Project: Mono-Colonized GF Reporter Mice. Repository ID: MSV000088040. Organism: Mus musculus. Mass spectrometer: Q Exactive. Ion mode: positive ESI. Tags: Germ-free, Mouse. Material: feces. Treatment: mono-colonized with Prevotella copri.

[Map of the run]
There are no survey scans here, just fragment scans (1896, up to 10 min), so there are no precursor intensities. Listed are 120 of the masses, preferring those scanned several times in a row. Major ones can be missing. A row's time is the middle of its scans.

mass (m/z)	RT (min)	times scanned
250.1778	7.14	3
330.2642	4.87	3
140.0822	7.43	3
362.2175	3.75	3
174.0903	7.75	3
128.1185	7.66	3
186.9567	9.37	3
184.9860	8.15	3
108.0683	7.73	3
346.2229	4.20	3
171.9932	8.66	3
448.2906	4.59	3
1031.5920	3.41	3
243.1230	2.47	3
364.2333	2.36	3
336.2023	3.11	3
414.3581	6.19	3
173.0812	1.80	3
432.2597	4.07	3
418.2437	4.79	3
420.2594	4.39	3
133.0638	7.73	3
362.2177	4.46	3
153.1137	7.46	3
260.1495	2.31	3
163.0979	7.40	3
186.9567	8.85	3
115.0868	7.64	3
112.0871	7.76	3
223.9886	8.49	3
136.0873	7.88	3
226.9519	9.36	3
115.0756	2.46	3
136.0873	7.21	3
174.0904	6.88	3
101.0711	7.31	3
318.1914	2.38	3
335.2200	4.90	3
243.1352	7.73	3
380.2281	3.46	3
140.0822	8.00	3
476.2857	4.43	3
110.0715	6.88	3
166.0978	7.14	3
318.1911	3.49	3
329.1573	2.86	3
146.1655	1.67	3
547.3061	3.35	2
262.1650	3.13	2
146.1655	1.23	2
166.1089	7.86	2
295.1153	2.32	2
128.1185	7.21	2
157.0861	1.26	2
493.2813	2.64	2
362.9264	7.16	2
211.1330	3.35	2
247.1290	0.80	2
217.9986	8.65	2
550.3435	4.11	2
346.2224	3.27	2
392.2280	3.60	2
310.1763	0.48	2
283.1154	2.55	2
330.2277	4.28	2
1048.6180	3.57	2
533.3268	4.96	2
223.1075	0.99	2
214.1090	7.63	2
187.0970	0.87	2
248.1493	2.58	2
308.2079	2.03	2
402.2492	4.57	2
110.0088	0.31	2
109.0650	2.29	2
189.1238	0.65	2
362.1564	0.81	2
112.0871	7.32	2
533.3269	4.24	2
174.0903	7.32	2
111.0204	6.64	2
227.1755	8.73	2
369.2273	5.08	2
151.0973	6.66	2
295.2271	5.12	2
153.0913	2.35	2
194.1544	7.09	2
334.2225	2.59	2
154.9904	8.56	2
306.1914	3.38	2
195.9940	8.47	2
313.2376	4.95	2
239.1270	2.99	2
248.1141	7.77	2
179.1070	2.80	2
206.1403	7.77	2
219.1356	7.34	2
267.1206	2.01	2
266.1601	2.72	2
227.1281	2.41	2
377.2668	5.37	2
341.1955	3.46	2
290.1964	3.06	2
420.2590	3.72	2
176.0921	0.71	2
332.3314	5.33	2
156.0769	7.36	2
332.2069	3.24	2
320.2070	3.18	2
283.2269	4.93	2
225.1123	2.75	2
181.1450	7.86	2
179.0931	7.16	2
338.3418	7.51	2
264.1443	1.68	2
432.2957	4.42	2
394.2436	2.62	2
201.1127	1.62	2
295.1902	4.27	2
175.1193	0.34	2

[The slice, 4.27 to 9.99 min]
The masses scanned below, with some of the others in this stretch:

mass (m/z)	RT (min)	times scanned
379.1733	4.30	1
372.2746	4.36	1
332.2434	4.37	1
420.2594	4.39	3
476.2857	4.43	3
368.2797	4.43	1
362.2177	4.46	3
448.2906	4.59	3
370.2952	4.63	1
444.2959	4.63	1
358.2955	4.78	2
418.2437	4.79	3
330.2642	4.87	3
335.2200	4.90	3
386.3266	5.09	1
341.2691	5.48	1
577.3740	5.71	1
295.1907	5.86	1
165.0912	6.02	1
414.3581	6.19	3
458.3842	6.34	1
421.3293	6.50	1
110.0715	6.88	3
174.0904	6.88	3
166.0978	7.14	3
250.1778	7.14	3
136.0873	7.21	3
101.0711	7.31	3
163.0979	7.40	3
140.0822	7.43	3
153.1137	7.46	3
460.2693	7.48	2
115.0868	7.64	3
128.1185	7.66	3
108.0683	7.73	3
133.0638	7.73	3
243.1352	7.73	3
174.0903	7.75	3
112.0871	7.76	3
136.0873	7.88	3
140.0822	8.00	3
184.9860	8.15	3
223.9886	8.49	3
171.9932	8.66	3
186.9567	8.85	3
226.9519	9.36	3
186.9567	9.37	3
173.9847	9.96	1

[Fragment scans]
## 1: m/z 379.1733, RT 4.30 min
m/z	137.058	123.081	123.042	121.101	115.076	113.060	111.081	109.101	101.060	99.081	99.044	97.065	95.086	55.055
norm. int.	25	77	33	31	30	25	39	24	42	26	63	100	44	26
Tentative composition C18H28NaO7+.
Peaks: 55.055 C4H7+; 95.086 C7H11+; 97.065 C6H9O+; 99.044 C5H7O2+; 99.081 C6H11O+; 101.060 C5H9O2+; 109.101 C8H13+; 111.081 C7H11O+; 113.060 C6H9O2+; 115.076 C6H11O2+; 123.042 C5H8NaO2+; 137.058 C6H10NaO2+

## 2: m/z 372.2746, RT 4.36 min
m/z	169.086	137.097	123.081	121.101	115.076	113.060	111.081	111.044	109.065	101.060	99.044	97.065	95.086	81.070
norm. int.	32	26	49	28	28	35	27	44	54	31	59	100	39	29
Likely formula C20H34O5 ([M+NH4]+, ion C20H38NO5+).
Peaks: 81.070 C6H9+; 95.086 C7H11+; 97.065 C6H9O+; 99.044 C5H7O2+; 101.060 C5H9O2+; 109.065 C7H9O+; 111.044 C6H7O2+; 111.081 C7H11O+; 113.060 C6H9O2+; 115.076 C6H11O2+; 137.097 C9H13O+; 169.086 C9H13O3+

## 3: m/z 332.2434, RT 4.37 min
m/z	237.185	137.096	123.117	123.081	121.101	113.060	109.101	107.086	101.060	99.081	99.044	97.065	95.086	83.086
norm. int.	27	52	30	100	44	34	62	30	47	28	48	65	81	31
Tentative composition C17H34NO5+. Another ion of the same compound would help confirm this.
Peaks: 83.086 C6H11+; 95.086 C7H11+; 97.065 C6H9O+; 99.044 C5H7O2+; 99.081 C6H11O+; 101.060 C5H9O2+; 107.086 C8H11+; 109.101 C8H13+; 113.060 C6H9O2+; 123.117 C9H15+; 137.096 C9H13O+; 237.185 C15H25O2+

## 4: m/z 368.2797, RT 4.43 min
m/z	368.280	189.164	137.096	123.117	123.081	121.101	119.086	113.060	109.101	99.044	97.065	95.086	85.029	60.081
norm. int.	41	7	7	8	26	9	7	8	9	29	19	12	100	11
Ion formula C21H38NO4+; adduct and structure open. Class: Fatty Acyls.
Peaks: 60.081 C3H10N+; 85.029 C4H5O2+; 95.086 C7H11+; 97.065 C6H9O+; 99.044 C5H7O2+; 109.101 C8H13+; 113.060 C6H9O2+; 119.086 C9H11+; 123.117 C9H15+; 137.096 C9H13O+; 189.164 C14H21+; 368.280 precursor

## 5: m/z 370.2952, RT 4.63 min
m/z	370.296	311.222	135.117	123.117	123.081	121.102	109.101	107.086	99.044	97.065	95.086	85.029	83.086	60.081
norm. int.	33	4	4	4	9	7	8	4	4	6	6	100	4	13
acylcarnitine; CAR 14:1; C21H39NO4; [M+H]+. The chain is known only by its carbons and double bonds.
Peaks: 60.081 C3H10N+; 85.029 C4H5O2+; 95.086 C7H11+; 97.065 C6H9O+; 99.044 C5H7O2+; 109.101 C8H13+; 123.117 C9H15+; 135.117 C10H15+; 311.222 C18H31O4+; 370.296 precursor

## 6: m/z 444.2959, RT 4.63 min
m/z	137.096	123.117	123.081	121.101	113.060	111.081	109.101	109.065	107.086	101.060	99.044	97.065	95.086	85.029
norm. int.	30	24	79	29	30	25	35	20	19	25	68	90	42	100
Likely formula C23H38O7 ([M+NH4]+, ion C23H42NO7+).
Peaks: 85.029 C4H5O2+; 95.086 C7H11+; 97.065 C6H9O+; 99.044 C5H7O2+; 101.060 C5H9O2+; 107.086 C8H11+; 109.065 C7H9O+; 109.101 C8H13+; 111.081 C7H11O+; 113.060 C6H9O2+; 123.117 C9H15+; 137.096 C9H13O+

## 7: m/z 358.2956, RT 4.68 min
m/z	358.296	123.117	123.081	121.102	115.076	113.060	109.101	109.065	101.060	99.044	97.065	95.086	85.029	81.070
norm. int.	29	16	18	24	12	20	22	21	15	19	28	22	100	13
[M+H]+ of CAR 13:0, C20H39NO4 (rule-based lipid annotation). The spectrum gives chain length, not branching or attachment site.
Peaks: 81.070 C6H9+; 85.029 C4H5O2+; 95.086 C7H11+; 97.065 C6H9O+; 99.044 C5H7O2+; 101.060 C5H9O2+; 109.065 C7H9O+; 109.101 C8H13+; 113.060 C6H9O2+; 115.076 C6H11O2+; 123.117 C9H15+; 358.296 precursor

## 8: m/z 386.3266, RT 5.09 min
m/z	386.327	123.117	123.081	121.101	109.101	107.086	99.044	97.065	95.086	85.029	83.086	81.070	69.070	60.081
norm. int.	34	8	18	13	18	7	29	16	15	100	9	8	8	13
[M+H]+ of CAR 15:0, C22H43NO4 (rule-based lipid annotation). Branching and the place of the chain on the backbone are not determined.
Peaks: 60.081 C3H10N+; 69.070 C5H9+; 81.070 C6H9+; 83.086 C6H11+; 85.029 C4H5O2+; 95.086 C7H11+; 97.065 C6H9O+; 99.044 C5H7O2+; 107.086 C8H11+; 109.101 C8H13+; 123.117 C9H15+; 386.327 precursor

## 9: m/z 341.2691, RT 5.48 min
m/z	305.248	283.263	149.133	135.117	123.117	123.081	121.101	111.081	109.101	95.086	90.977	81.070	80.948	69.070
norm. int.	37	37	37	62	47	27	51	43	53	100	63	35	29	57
Likely formula C20H36O4 ([M+H]+, ion C20H37O4+).
Peaks: 69.070 C5H9+; 81.070 C6H9+; 95.086 C7H11+; 109.101 C8H13+; 111.081 C7H11O+; 123.117 C9H15+; 135.117 C10H15+; 149.133 C11H17+; 283.263 C18H35O2+; 305.248 C20H33O2+

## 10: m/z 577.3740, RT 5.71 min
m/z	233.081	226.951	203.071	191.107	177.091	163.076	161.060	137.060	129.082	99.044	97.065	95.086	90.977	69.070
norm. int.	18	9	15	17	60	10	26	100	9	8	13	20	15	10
Tentative composition C33H53O8+.
Peaks: 69.070 C5H9+; 95.086 C7H11+; 97.065 C6H9O+; 99.044 C5H7O2+; 137.060 C8H9O2+; 161.060 C10H9O2+; 163.076 C10H11O2+; 177.091 C11H13O2+; 191.107 C12H15O2+; 203.071 C12H11O3+; 233.081 C13H13O4+

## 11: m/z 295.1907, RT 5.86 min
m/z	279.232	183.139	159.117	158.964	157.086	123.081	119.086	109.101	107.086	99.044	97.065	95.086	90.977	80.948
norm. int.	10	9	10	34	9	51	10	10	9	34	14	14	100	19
Tentative composition C17H27O4+. Some main peaks are unassigned, so the spectrum may be mixed.

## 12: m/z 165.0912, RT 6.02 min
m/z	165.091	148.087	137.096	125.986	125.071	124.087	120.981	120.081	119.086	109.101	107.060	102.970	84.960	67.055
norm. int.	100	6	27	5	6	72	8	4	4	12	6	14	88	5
Likely formula C10H12O2 ([M+H]+, ion C10H13O2+).

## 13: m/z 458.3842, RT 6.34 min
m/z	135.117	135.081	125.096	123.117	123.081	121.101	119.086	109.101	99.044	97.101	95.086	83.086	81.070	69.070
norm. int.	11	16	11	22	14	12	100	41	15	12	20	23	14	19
Likely formula C26H48O5 ([M+NH4]+, ion C26H52NO5+).
Peaks: 69.070 C5H9+; 81.070 C6H9+; 83.086 C6H11+; 95.086 C7H11+; 97.101 C7H13+; 99.044 C5H7O2+; 109.101 C8H13+; 119.086 C9H11+; 123.117 C9H15+; 125.096 C8H13O+; 135.081 C9H11O+; 135.117 C10H15+

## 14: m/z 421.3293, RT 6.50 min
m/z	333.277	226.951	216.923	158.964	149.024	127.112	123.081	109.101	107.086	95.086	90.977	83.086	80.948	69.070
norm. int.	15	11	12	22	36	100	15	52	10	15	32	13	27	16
Small ions: 127.112 C8H15O+, 109.101 C8H13+, 107.086 C8H11+, 95.086 C7H11+, 83.086 C6H11+, 69.070 C5H9+. Formula: undetermined. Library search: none.

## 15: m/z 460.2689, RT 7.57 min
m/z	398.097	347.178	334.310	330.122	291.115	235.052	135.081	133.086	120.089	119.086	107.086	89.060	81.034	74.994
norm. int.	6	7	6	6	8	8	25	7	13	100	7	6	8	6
Small ions: 135.081 C9H11O+, 133.086 C6H13O3+, 119.086 C9H11+, 107.086 C8H11+, 89.060 C4H9O2+, 81.034 C5H5O+. Formula: undetermined. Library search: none.

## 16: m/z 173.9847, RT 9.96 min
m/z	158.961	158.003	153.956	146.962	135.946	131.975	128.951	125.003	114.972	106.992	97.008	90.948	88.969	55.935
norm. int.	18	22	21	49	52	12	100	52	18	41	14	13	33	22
Likely inorganic or metal-containing ion.

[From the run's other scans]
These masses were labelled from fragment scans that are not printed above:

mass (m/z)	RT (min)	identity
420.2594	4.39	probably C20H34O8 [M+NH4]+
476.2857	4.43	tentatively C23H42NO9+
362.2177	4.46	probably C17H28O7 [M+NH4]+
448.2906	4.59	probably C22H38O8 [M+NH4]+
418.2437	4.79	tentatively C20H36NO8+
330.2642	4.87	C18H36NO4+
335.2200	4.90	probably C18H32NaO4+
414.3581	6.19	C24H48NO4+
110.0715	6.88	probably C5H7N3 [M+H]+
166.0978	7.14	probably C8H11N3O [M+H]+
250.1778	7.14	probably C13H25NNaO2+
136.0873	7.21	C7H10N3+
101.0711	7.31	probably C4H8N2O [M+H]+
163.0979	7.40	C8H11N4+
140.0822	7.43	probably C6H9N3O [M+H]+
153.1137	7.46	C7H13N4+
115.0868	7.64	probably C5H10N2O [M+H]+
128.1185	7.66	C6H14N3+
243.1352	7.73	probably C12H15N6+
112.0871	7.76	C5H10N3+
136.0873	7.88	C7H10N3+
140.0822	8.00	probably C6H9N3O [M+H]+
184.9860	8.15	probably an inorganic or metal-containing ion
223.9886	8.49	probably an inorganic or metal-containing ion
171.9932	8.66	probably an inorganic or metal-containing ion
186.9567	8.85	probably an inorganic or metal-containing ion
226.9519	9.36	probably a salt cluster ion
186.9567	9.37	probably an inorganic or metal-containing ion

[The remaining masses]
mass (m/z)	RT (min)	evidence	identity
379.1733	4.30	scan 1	tentatively C18H28NaO7+
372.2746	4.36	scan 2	probably C20H34O5 [M+NH4]+
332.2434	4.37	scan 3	tentatively C17H34NO5+
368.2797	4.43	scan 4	C21H38NO4+
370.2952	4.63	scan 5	CAR 14:1, C21H39NO4 [M+H]+
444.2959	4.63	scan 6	probably C23H38O7 [M+NH4]+
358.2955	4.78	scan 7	CAR 13:0, C20H39NO4 [M+H]+
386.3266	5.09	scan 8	CAR 15:0, C22H43NO4 [M+H]+
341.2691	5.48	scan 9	probably C20H36O4 [M+H]+
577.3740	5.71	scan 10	tentatively C33H53O8+
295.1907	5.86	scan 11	tentatively C17H27O4+ (the spectrum may be mixed)
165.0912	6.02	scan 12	probably C10H12O2 [M+H]+
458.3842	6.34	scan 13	probably C26H48O5 [M+NH4]+
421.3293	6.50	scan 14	unassigned
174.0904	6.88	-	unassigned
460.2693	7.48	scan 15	unassigned
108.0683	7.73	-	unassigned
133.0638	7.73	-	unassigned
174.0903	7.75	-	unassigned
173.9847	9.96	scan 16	probably an inorganic or metal-containing ion